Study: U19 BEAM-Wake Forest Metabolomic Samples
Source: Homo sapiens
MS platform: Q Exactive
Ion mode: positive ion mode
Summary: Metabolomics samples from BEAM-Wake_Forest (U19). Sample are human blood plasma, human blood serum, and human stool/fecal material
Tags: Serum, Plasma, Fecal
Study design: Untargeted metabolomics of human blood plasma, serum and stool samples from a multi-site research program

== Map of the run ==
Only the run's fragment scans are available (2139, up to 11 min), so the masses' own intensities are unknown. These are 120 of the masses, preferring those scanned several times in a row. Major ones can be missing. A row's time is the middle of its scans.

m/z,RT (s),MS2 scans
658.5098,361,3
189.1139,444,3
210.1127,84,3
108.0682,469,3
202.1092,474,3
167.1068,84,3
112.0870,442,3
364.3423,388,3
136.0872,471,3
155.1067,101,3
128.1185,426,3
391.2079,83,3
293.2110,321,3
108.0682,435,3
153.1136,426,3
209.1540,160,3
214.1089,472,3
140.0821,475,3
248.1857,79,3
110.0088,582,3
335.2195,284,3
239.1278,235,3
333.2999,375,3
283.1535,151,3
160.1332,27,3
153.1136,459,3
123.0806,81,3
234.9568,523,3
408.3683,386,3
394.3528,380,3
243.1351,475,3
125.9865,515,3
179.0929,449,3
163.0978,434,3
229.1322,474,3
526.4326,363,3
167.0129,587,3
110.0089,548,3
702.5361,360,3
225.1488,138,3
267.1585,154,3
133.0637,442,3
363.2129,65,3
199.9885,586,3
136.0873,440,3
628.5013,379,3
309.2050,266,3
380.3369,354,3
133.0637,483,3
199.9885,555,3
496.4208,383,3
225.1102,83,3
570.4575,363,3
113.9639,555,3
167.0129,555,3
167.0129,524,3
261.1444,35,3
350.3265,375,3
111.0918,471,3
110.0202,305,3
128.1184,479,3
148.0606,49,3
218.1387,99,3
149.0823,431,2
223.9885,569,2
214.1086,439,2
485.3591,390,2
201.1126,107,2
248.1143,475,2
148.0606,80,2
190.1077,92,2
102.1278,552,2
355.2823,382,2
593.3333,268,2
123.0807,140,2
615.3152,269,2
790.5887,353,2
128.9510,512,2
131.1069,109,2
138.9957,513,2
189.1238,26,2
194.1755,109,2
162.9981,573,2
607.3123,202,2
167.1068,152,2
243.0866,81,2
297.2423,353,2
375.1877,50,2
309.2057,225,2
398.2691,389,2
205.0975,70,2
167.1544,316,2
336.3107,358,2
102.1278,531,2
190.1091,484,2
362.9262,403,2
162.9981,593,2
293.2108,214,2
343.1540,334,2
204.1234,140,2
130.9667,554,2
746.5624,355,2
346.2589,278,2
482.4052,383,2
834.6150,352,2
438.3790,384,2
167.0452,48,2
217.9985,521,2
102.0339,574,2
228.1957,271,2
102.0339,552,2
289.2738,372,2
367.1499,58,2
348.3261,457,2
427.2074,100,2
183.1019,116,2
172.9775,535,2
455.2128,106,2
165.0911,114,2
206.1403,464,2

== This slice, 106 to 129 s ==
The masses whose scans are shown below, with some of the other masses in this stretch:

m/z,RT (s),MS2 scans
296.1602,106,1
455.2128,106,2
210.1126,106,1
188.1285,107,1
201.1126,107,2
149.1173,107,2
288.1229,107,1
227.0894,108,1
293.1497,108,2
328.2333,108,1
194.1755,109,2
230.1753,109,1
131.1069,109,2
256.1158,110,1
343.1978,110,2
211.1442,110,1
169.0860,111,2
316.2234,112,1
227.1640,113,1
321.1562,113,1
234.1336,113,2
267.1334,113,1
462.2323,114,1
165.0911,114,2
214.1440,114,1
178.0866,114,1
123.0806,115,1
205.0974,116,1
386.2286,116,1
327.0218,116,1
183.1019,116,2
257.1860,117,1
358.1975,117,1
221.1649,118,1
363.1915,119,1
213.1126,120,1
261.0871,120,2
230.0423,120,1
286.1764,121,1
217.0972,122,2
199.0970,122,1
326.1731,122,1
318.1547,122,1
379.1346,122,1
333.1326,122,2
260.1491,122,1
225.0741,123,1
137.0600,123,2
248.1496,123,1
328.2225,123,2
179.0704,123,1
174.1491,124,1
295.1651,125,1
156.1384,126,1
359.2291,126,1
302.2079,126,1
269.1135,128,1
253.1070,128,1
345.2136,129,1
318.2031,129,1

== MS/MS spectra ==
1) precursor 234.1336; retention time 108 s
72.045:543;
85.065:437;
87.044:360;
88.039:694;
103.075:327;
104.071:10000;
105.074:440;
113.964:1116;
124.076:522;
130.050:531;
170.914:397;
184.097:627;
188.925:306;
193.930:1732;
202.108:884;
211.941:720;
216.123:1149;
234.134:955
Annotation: [M+H]+ of C10H19NO5; best candidate, uncertain: Methyl pantothenate, COC(=O)CCNC(=O)C(O)C(C)(C)CO. Estimated probability 0.54. Likely class: Carboxylic acids and derivatives.
Fragment ions:
  m/z 72.045 C3H6NO+ (C7H14O4 lost)
  m/z 85.065 C5H9O+ (C5H11NO4 lost)
  m/z 88.039 C3H6NO2+ (C7H14O3 lost)
  m/z 104.071 C4H10NO2+ (C6H10O3 lost)
  m/z 124.076 C7H10NO+
  m/z 130.050 C5H8NO3+ (C5H12O2 lost)
  m/z 184.097 C9H14NO3+
  m/z 202.108 C9H16NO4+ (CH4O lost)
  m/z 216.123 C10H18NO4+ (H2O lost)
  m/z 234.134 precursor
Chance of each structure for C10H19NO5 [M+H]+:
  Methyl pantothenate, COC(=O)CCNC(=O)C(O)C(C)(C)CO (54%)
  other (46%)

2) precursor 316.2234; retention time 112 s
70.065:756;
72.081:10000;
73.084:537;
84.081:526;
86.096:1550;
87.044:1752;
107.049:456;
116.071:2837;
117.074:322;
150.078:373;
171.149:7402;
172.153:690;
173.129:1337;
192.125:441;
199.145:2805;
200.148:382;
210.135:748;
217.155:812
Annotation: Tentatively CC(C)C(N)C(=O)NC(C(=O)NC(C(=O)O)C(C)C)C(C)C or a related isomer (C15H29N3O4, [M+H]+). Estimated probability 0.70. Likely class: Polypeptides.
Fragment ions:
  m/z 70.065 C4H8N+
  m/z 72.081 C4H10N+
  m/z 84.081 C5H10N+
  m/z 86.096 C5H12N+
  m/z 87.044 C4H7O2+
  m/z 107.049 C7H7O+
  m/z 116.071 C5H10NO2+
  m/z 171.149 C9H19N2O+ (C6H11NO3 lost)
  m/z 173.129 C8H17N2O2+ (C7H13NO2 lost)
  m/z 199.145 C10H19N2O2+ (C5H11NO2 lost)
  m/z 217.155 C10H21N2O3+ (C5H9NO lost)

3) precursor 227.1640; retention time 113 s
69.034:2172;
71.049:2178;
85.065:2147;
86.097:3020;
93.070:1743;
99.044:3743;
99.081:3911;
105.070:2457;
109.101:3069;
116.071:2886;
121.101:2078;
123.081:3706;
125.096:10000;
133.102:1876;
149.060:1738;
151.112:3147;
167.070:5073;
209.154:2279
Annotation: Neutral losses: H2O to 209.154. Fragments with one fitting formula: 151.112 C10H15O+, 125.096 C8H13O+, 123.081 C8H11O+, 121.101 C9H13+, 109.101 C8H13+, 99.081 C6H11O+, 99.044 C5H7O2+, 93.070 C7H9+, 85.065 C5H9O+, 71.049 C4H7O+, 69.034 C4H5O+. Formula: undetermined. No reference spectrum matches.

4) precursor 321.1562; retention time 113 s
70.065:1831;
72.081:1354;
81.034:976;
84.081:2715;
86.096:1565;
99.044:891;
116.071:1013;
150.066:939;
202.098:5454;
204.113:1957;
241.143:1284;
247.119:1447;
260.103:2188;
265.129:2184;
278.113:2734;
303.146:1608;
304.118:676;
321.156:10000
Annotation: Ion formula probably C15H21N4O4+. A better scan would help confirm this. Estimated probability 0.73.
Fragment ions:
  m/z 70.065 C4H8N+
  m/z 72.081 C4H10N+
  m/z 81.034 C5H5O+
  m/z 84.081 C5H10N+
  m/z 86.096 C5H12N+
  m/z 99.044 C5H7O2+
  m/z 116.071 C5H10NO2+
  m/z 150.066 C7H8N3O+ (C8H13NO3 lost)
  m/z 202.098 C11H12N3O+ (C4H9NO3 lost)
  m/z 204.113 C11H14N3O+ (C4H7NO3 lost)
  m/z 247.119 C12H15N4O2+ (C3H6O2 lost)
  m/z 260.103 C13H14N3O3+ (C2H7NO lost)
  m/z 265.129 C12H17N4O3+ (C3H4O lost)
  m/z 278.113 C13H16N3O4+ (C2H5N lost)
  m/z 303.146 C15H19N4O3+ (H2O lost)
  m/z 321.156 precursor

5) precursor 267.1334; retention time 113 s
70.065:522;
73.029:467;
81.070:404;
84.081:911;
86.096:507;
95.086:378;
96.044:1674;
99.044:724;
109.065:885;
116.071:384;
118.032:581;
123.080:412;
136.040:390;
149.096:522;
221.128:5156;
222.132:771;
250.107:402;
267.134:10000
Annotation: C13H19N2O4+; most likely C13H18N2O4 as [M+H]+. No structure assigned. A better scan would help confirm this. Estimated probability 0.75.
Fragment ions:
  m/z 70.065 C4H8N+ (C9H11NO4 lost)
  m/z 73.029 C3H5O2+ (C10H14N2O2 lost)
  m/z 81.070 C6H9+ (C7H10N2O4 lost)
  m/z 84.081 C5H10N+ (C8H9NO4 lost)
  m/z 86.096 C5H12N+ (C8H7NO4 lost)
  m/z 95.086 C7H11+ (C6H8N2O4 lost)
  m/z 96.044 C5H6NO+ (C8H13NO3 lost)
  m/z 99.044 C5H7O2+ (C8H12N2O2 lost)
  m/z 109.065 C7H9O+ (C6H10N2O3 lost)
  m/z 116.071 C5H10NO2+ (C8H9NO2 lost)
  m/z 123.080 C8H11O+ (C5H8N2O3 lost)
  m/z 136.040 C7H6NO2+ (C6H13NO2 lost)
  m/z 149.096 C10H13O+ (C3H6N2O3 lost)
  m/z 221.128 C12H17N2O2+ (CH2O2 lost)
  m/z 250.107 C13H16NO4+ (NH3 lost)
  m/z 267.134 precursor

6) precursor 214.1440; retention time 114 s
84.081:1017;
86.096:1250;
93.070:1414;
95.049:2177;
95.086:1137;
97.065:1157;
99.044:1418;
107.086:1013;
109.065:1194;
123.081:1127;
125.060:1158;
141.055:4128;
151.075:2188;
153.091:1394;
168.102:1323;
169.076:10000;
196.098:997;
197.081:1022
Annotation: C11H20NO3+; most likely C11H16O3 as [M+NH4]+. No structure assigned. Estimated probability 0.77.
Fragment ions:
  m/z 93.070 C7H9+ (C4H11NO3 lost)
  m/z 95.049 C6H7O+ (C5H13NO2 lost)
  m/z 95.086 C7H11+ (C4H9NO3 lost)
  m/z 97.065 C6H9O+ (C5H11NO2 lost)
  m/z 99.044 C5H7O2+ (C6H13NO lost)
  m/z 107.086 C8H11+ (C3H9NO3 lost)
  m/z 109.065 C7H9O+ (C4H11NO2 lost)
  m/z 123.081 C8H11O+ (C3H9NO2 lost)
  m/z 125.060 C7H9O2+ (C4H11NO lost)
  m/z 141.055 C7H9O3+ (C4H11N lost)
  m/z 151.075 C9H11O2+
  m/z 153.091 C9H13O2+ (C2H7NO lost)
  m/z 168.102 C9H14NO2+ (C2H6O lost)

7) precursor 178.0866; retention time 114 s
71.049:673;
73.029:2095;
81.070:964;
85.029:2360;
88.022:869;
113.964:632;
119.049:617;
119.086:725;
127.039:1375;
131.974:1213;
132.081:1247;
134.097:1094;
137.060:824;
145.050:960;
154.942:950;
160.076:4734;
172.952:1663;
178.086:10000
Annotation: Neutral losses: H2O to 160.076, CO2 to 134.097, CH2O2 to 132.081. Candidate ion formulas, none certain: C10H12NO2+, score 0.87. Under C10H12NO2+: assigned ions: 160.076 C10H10NO+, 137.060 C8H9O2+, 134.097 C9H12N+, 132.081 C9H10N+, 119.086 C9H11+, 119.049 C8H7O+, 85.029 C4H5O2+, 81.070 C6H9+, 73.029 C3H5O2+, 71.049 C4H7O+. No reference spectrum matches.

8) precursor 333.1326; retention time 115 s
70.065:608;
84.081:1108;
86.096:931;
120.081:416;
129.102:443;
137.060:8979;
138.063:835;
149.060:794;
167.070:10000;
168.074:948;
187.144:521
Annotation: Possibly a dimer of the ion at 167.070. Fragments with one fitting formula: 137.060 C8H9O2+, 86.096 C5H12N+, 84.081 C5H10N+, 70.065 C4H8N+. Formula: undetermined. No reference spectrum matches.

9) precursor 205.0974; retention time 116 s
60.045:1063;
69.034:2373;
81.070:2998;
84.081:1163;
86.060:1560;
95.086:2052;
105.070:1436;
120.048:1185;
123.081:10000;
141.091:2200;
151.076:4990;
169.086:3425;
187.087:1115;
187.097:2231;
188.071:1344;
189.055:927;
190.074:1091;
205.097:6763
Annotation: C11H13N2O2+; most likely C11H12N2O2 as [M+H]+. No structure assigned. Estimated probability 0.71.
Fragment ions:
  m/z 60.045 C2H6NO+ (C9H7NO lost)
  m/z 69.034 C4H5O+ (C7H8N2O lost)
  m/z 81.070 C6H9+ (C5H4N2O2 lost)
  m/z 84.081 C5H10N+ (C6H3NO2 lost)
  m/z 86.060 C4H8NO+ (C7H5NO lost)
  m/z 95.086 C7H11+ (C4H2N2O2 lost)
  m/z 105.070 C8H9+ (C3H4N2O2 lost)
  m/z 123.081 C8H11O+ (C3H2N2O lost)
  m/z 151.076 C9H11O2+ (C2H2N2 lost)
  m/z 187.087 C11H11N2O+ (H2O lost)
  m/z 188.071 C11H10NO2+ (NH3 lost)
  m/z 190.074 C10H10N2O2+•
  m/z 205.097 precursor

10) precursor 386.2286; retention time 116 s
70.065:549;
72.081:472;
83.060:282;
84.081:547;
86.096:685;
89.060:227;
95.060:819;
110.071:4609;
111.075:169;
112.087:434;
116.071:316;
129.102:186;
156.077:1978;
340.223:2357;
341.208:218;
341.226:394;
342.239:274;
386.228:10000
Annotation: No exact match. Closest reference: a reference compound, CCCCCC(C)NC(Cc1cnc[nH]1)C(=O)O ([M+H]+ 254.1863), shifted by +132.0423 (+C5H8O4). Likely C18H31N3O6, observed as [M+H]+. The scaffold is a hypothesis.
Fragment ions:
  m/z 83.060 C4H7N2+
  m/z 95.060 C5H7N2+
  m/z 110.071 C5H8N3+
  m/z 112.087 C5H10N3+
  m/z 156.077 C6H10N3O2+
  m/z 340.223 C17H30N3O4+ (CH2O2 lost)
  m/z 342.239 C17H32N3O4+ (CO2 lost)
  m/z 386.228 precursor

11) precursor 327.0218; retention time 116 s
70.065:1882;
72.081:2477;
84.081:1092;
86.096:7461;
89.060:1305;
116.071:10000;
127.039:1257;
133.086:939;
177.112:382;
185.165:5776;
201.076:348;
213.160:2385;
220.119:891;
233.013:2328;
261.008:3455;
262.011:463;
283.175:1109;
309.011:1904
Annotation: Ion formula probably C11H11N4O4S2+. A better scan would help confirm this.

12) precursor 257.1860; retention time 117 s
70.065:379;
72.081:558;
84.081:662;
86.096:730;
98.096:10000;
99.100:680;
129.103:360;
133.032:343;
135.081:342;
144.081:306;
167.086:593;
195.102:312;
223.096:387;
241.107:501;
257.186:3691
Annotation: C13H25N2O3+; most likely C13H24N2O3 as [M+H]+. No structure assigned. Estimated probability 0.90. Likely class: Carboxylic acids and derivatives.
Fragment ions:
  m/z 72.081 C4H10N+ (C9H15NO3 lost)
  m/z 84.081 C5H10N+ (C8H15NO3 lost)
  m/z 86.096 C5H12N+ (C8H13NO3 lost)
  m/z 98.096 C6H12N+ (C7H13NO3 lost)
  m/z 257.186 precursor

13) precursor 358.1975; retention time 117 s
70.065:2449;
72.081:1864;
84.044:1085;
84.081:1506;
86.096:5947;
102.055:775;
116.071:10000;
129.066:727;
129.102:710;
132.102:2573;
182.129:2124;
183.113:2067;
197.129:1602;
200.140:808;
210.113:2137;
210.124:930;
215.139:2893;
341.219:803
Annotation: Tentatively Glu-Leu-Pro, CC(C)CC(NC(=O)C(N)CCC(=O)O)C(=O)N1CCCC1C(=O)O or a related isomer (C16H27N3O6, [M+H]+). Estimated probability 0.51. Likely class: Carboxylic acids and derivatives.
Fragment ions:
  m/z 70.065 C4H8N+
  m/z 72.081 C4H10N+
  m/z 84.044 C4H6NO+
  m/z 84.081 C5H10N+
  m/z 86.096 C5H12N+
  m/z 102.055 C4H8NO2+
  m/z 116.071 C5H10NO2+
  m/z 129.066 C5H9N2O2+
  m/z 129.102 C6H13N2O+
  m/z 132.102 C6H14NO2+
  m/z 182.129 C9H16N3O+ (C7H12O5 lost)
  m/z 183.113 C9H15N2O2+ (C7H13NO4 lost)
  m/z 197.129 C10H17N2O2+ (C6H11NO4 lost)
  m/z 200.140 C9H18N3O2+ (C7H10O4 lost)
  m/z 210.113 C11H16NO3+ (C5H12N2O3 lost)
  m/z 210.124 C10H16N3O2+ (C6H12O4 lost)
  m/z 215.139 C10H19N2O3+ (C6H9NO3 lost)
Chance of each structure for C16H27N3O6 [M+H]+:
  Glu-Leu-Pro, CC(C)CC(NC(=O)C(N)CCC(=O)O)C(=O)N1CCCC1C(=O)O (40%)
  Glu-Ile-Pro, CCC(C)C(NC(=O)C(N)CCC(=O)O)C(=O)N1CCCC1C(=O)O (5%)
  other (55%)

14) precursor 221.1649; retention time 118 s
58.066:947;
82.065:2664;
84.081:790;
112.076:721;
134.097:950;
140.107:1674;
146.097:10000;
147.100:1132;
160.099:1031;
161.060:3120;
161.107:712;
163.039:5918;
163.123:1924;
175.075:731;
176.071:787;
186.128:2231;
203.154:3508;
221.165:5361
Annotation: C13H21N2O+; most likely C13H20N2O as [M+H]+. No structure assigned. Estimated probability 0.86.
Fragment ions:
  m/z 58.066 C3H8N+ (C10H13NO lost)
  m/z 82.065 C5H8N+ (C8H13NO lost)
  m/z 84.081 C5H10N+ (C8H11NO lost)
  m/z 112.076 C6H10NO+ (C7H11N lost)
  m/z 134.097 C9H12N+ (C4H9NO lost)
  m/z 140.107 C8H14NO+ (C5H7N lost)
  m/z 146.097 C10H12N+ (C3H9NO lost)
  m/z 160.099 C10H12N2+•
  m/z 161.107 C10H13N2+ (C3H8O lost)
  m/z 163.123 C10H15N2+ (C3H6O lost)
  m/z 186.128 C13H16N+ (H2O + NH3 lost)
  m/z 203.154 C13H19N2+ (H2O lost)
  m/z 221.165 precursor

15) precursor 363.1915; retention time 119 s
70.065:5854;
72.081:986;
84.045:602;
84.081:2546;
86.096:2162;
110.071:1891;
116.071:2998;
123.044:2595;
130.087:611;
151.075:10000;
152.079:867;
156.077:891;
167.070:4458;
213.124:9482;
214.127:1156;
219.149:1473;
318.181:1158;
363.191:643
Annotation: C19H27N2O5+; most likely C19H26N2O5 as [M+H]+. No structure assigned. Estimated probability 0.79.
Fragment ions:
  m/z 70.065 C4H8N+
  m/z 72.081 C4H10N+
  m/z 84.045 C4H6NO+
  m/z 84.081 C5H10N+
  m/z 86.096 C5H12N+
  m/z 116.071 C5H10NO2+
  m/z 123.044 C7H7O2+
  m/z 130.087 C6H12NO2+
  m/z 151.075 C9H11O2+
  m/z 167.070 C9H11O3+ (C10H16N2O2 lost)
  m/z 213.124 C10H17N2O3+ (C9H10O2 lost)
  m/z 219.149 C13H19N2O+ (C6H8O4 lost)
  m/z 363.191 precursor

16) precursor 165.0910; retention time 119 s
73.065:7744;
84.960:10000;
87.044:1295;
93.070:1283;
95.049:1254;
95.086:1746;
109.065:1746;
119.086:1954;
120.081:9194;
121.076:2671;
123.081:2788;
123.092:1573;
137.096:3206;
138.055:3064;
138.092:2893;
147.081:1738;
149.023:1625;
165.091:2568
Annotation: Neutral losses: H2O to 147.081, CO to 137.096, C2H2O to 123.081, CH2O2 to 119.086. Fragments with one fitting formula: 137.096 C9H13O+, 123.092 C7H11N2+, 123.081 C8H11O+, 121.076 C7H9N2+, 120.081 C8H10N+, 119.086 C9H11+, 109.065 C7H9O+, 95.086 C7H11+, 95.049 C6H7O+, 93.070 C7H9+, 87.044 C4H7O2+, 73.065 C4H9O+. Formula: undetermined. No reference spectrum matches.

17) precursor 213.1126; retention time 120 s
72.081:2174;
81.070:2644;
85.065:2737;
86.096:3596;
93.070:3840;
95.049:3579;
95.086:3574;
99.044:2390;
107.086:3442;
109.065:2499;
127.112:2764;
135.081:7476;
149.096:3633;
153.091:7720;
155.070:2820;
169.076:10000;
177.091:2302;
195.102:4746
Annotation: Neutral losses: H2O to 195.102, C2H4O2 to 153.091, CH2O2 + H2O to 149.096, C3H2O3 to 127.112. Fragments with one fitting formula: 155.070 C8H11O3+, 149.096 C10H13O+, 135.081 C9H11O+, 127.112 C8H15O+, 109.065 C7H9O+, 107.086 C8H11+, 99.044 C5H7O2+, 95.086 C7H11+, 95.049 C6H7O+, 93.070 C7H9+, 85.065 C5H9O+, 81.070 C6H9+, 72.081 C4H10N+. Formula: undetermined. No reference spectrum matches.

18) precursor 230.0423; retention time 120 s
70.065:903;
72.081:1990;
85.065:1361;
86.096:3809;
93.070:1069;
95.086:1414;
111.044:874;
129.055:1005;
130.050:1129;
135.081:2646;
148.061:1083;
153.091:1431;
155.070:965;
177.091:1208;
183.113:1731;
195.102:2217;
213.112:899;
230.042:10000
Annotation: Ion formula probably C10H9NNaO4+. This ion alone may not settle the call. Some main peaks are unassigned, so the spectrum may be mixed.

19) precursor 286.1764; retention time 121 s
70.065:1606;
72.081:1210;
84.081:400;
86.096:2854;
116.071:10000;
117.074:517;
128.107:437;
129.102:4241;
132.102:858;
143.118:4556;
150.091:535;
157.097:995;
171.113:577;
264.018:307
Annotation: Tentatively Gly-Ile-Pro, CCC(C)C(NC(=O)CN)C(=O)N1CCCC1C(=O)O or a related isomer (C13H23N3O4, [M+H]+). Estimated probability 0.51.
Fragment ions:
  m/z 70.065 C4H8N+
  m/z 72.081 C4H10N+
  m/z 86.096 C5H12N+
  m/z 116.071 C5H10NO2+ (C8H14N2O2 lost)
  m/z 128.107 C7H14NO+ (C6H10N2O3 lost)
  m/z 129.102 C6H13N2O+ (C7H11NO3 lost)
  m/z 132.102 C6H14NO2+ (C7H10N2O2 lost)
  m/z 143.118 C7H15N2O+ (C6H9NO3 lost)
  m/z 150.091 C9H12NO+ (C4H12N2O3 lost)
  m/z 157.097 C7H13N2O2+ (C6H11NO2 lost)
  m/z 171.113 C8H15N2O2+ (C5H9NO2 lost)

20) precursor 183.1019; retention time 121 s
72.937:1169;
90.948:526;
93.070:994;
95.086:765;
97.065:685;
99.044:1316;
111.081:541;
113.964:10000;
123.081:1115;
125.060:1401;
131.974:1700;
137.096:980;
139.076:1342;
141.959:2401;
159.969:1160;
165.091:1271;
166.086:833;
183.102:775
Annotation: C10H15O3+; most likely C10H14O3 as [M+H]+. No structure assigned. Some main peaks are unassigned, so the spectrum may be mixed.

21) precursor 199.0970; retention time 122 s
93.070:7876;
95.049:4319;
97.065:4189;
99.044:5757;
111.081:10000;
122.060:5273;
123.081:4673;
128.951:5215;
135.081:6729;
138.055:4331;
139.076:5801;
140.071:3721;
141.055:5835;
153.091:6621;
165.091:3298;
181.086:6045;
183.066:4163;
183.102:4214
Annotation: Neutral losses: H2O to 181.086, CH2O2 to 153.091, C2H4O2 to 139.076, CH2O2 + H2O to 135.081. Fragments with one fitting formula: 165.091 C10H13O2+, 141.055 C7H9O3+, 140.071 C7H10NO2+, 139.076 C8H11O2+, 138.055 C7H8NO2+, 135.081 C9H11O+, 123.081 C8H11O+, 122.060 C7H8NO+, 111.081 C7H11O+, 99.044 C5H7O2+, 97.065 C6H9O+, 95.049 C6H7O+, 93.070 C7H9+. Formula: undetermined. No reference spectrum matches.

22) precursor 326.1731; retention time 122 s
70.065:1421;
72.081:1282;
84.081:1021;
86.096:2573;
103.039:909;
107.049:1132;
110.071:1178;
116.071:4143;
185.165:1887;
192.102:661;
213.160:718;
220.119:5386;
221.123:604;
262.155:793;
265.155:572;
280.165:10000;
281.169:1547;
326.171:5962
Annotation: C15H24N3O5+; most likely C15H23N3O5 as [M+H]+. No structure assigned. Estimated probability 0.72.
Fragment ions:
  m/z 70.065 C4H8N+
  m/z 72.081 C4H10N+
  m/z 84.081 C5H10N+
  m/z 86.096 C5H12N+
  m/z 103.039 C4H7O3+
  m/z 107.049 C7H7O+
  m/z 110.071 C5H8N3+
  m/z 116.071 C5H10NO2+
  m/z 185.165 C10H21N2O+ (C5H3NO4 lost)
  m/z 192.102 C11H14NO2+ (C4H10N2O3 lost)
  m/z 213.160 C11H21N2O2+ (C4H3NO3 lost)
  m/z 262.155 C14H20N3O2+ (CH2O2 + H2O lost)
  m/z 265.155 C14H21N2O3+ (CH3NO2 lost)
  m/z 280.165 C14H22N3O3+ (CH2O2 lost)
  m/z 326.171 precursor

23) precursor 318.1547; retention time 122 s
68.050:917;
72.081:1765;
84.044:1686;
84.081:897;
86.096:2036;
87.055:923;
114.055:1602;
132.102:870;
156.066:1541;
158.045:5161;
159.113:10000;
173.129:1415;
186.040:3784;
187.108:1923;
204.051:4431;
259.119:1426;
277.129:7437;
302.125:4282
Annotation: Ion formula probably C14H24NO7+. Estimated probability 0.78.
Fragment ions:
  m/z 68.050 C4H6N+
  m/z 72.081 C4H10N+
  m/z 84.044 C4H6NO+
  m/z 84.081 C5H10N+
  m/z 86.096 C5H12N+
  m/z 114.055 C5H8NO2+
  m/z 132.102 C6H14NO2+ (C8H10O5 lost)
  m/z 156.066 C7H10NO3+ (C7H14O4 lost)
  m/z 158.045 C6H8NO4+ (C8H16O3 lost)
  m/z 186.040 C7H8NO5+ (C7H16O2 lost)
  m/z 204.051 C7H10NO6+ (C7H14O lost)
  m/z 259.119 C12H19O6+ (C2H5NO lost)
  m/z 277.129 C12H21O7+ (C2H3N lost)
  m/z 302.125 C13H20NO7+ (CH4 lost)

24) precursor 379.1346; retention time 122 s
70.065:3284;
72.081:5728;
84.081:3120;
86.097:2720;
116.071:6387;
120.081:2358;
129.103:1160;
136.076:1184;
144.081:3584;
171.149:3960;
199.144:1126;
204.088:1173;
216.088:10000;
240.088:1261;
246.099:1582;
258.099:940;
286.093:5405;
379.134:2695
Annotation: Fragments with one fitting formula: 171.149 C9H19N2O+, 144.081 C10H10N+, 136.076 C8H10NO+, 129.103 C6H13N2O+, 120.081 C8H10N+, 116.071 C5H10NO2+, 86.097 C5H12N+, 84.081 C5H10N+, 72.081 C4H10N+, 70.065 C4H8N+. Formula: undetermined. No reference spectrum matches.

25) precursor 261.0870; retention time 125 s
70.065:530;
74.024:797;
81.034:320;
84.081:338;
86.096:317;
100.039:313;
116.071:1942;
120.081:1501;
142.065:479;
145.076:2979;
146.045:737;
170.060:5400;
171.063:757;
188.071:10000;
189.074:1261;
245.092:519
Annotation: [M+H]+ of C13H12N2O4; best candidate, uncertain: O=C(O)C1Cc2c([nH]c3ccccc23)C(C(=O)O)N1. Estimated probability 0.53.
Fragment ions:
  m/z 70.065 C4H8N+ (C9H5NO4 lost)
  m/z 74.024 C2H4NO2+ (C11H9NO2 lost)
  m/z 120.081 C8H10N+ (C5H3NO4 lost)
  m/z 142.065 C10H8N+ (C3H5NO4 lost)
  m/z 145.076 C9H9N2+ (C4H4O4 lost)
  m/z 146.045 C5H8NO4+ (C8H5N lost)
  m/z 170.060 C11H8NO+ (C2H5NO3 lost)
  m/z 188.071 C11H10NO2+ (C2H3NO2 lost)
Chance of each structure for C13H12N2O4 [M+H]+:
  O=C(O)C1Cc2c([nH]c3ccccc23)C(C(=O)O)N1 (53%)
  O=CC(=O)NC(Cc1c[nH]c2ccccc12)C(=O)O (in silico) (3%)
  other (44%)

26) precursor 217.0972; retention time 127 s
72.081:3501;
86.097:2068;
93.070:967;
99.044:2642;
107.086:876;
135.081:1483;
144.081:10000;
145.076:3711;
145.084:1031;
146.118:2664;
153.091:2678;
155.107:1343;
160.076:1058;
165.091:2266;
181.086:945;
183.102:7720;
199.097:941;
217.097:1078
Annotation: C12H13N2O2+; most likely C12H12N2O2 as [M+H]+. No structure assigned.

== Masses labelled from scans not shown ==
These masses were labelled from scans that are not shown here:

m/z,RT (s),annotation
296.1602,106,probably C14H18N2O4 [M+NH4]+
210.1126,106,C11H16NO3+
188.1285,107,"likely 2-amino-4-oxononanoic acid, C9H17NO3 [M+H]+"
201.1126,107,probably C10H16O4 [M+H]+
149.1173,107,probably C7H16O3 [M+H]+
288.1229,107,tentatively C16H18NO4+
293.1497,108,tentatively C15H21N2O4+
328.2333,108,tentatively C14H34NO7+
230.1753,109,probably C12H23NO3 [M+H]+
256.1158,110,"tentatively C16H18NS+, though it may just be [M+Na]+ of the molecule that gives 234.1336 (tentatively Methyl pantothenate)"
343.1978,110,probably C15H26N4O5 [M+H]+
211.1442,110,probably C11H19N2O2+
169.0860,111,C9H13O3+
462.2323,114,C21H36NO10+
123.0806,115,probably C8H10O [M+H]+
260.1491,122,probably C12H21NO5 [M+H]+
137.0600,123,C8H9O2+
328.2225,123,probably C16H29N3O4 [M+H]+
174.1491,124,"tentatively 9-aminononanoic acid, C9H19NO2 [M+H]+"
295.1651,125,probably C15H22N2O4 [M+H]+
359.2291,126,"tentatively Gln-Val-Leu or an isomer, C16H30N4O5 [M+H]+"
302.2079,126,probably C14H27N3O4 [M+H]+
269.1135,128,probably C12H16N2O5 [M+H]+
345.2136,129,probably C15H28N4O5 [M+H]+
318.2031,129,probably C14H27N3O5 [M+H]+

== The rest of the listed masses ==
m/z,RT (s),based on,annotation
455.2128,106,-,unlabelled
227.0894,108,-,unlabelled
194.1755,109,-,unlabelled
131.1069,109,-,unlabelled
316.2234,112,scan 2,"tentatively CC(C)C(N)C(=O)NC(C(=O)NC(C(=O)O)C(C)C)C(C)C or an isomer, C15H29N3O4 [M+H]+"
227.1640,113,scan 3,unlabelled
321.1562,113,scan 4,tentatively C15H21N4O4+
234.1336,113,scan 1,"tentatively Methyl pantothenate, C10H19NO5 [M+H]+"
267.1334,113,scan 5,probably C13H18N2O4 [M+H]+
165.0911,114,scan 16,unlabelled
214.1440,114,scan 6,probably C11H16O3 [M+NH4]+
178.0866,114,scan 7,unlabelled
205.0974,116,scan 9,probably C11H12N2O2 [M+H]+
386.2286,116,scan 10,probably C18H31N3O6 [M+H]+
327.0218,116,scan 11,tentatively C11H11N4O4S2+
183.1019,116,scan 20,probably C10H14O3 [M+H]+ (the spectrum may be mixed)
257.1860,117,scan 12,probably C13H24N2O3 [M+H]+
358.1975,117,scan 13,"tentatively Glu-Leu-Pro or an isomer, C16H27N3O6 [M+H]+"
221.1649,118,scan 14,probably C13H20N2O [M+H]+
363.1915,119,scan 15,probably C19H26N2O5 [M+H]+
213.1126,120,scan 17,unlabelled
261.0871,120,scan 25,"tentatively O=C(O)C1Cc2c([nH]c3ccccc23)C(C(=O)O)N1, C13H12N2O4 [M+H]+"
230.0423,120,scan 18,tentatively C10H9NNaO4+ (the spectrum may be mixed)
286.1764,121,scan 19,"tentatively Gly-Ile-Pro or an isomer, C13H23N3O4 [M+H]+"
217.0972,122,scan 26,probably C12H12N2O2 [M+H]+
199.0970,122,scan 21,unlabelled
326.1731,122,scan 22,probably C15H23N3O5 [M+H]+
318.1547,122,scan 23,tentatively C14H24NO7+
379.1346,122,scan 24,unlabelled
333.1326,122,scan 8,unlabelled
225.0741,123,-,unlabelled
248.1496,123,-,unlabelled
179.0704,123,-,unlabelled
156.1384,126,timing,probably [M+H-H2O]+ of the molecule that gives 174.1491 (tentatively 9-aminononanoic acid)
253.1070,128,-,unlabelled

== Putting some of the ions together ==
- At 124 s, 2 masses probably come from one molecule, tentatively 9-aminononanoic acid (C9H19NO2): 174.1491 [M+H]+ and 156.1384 [M+H-H2O]+.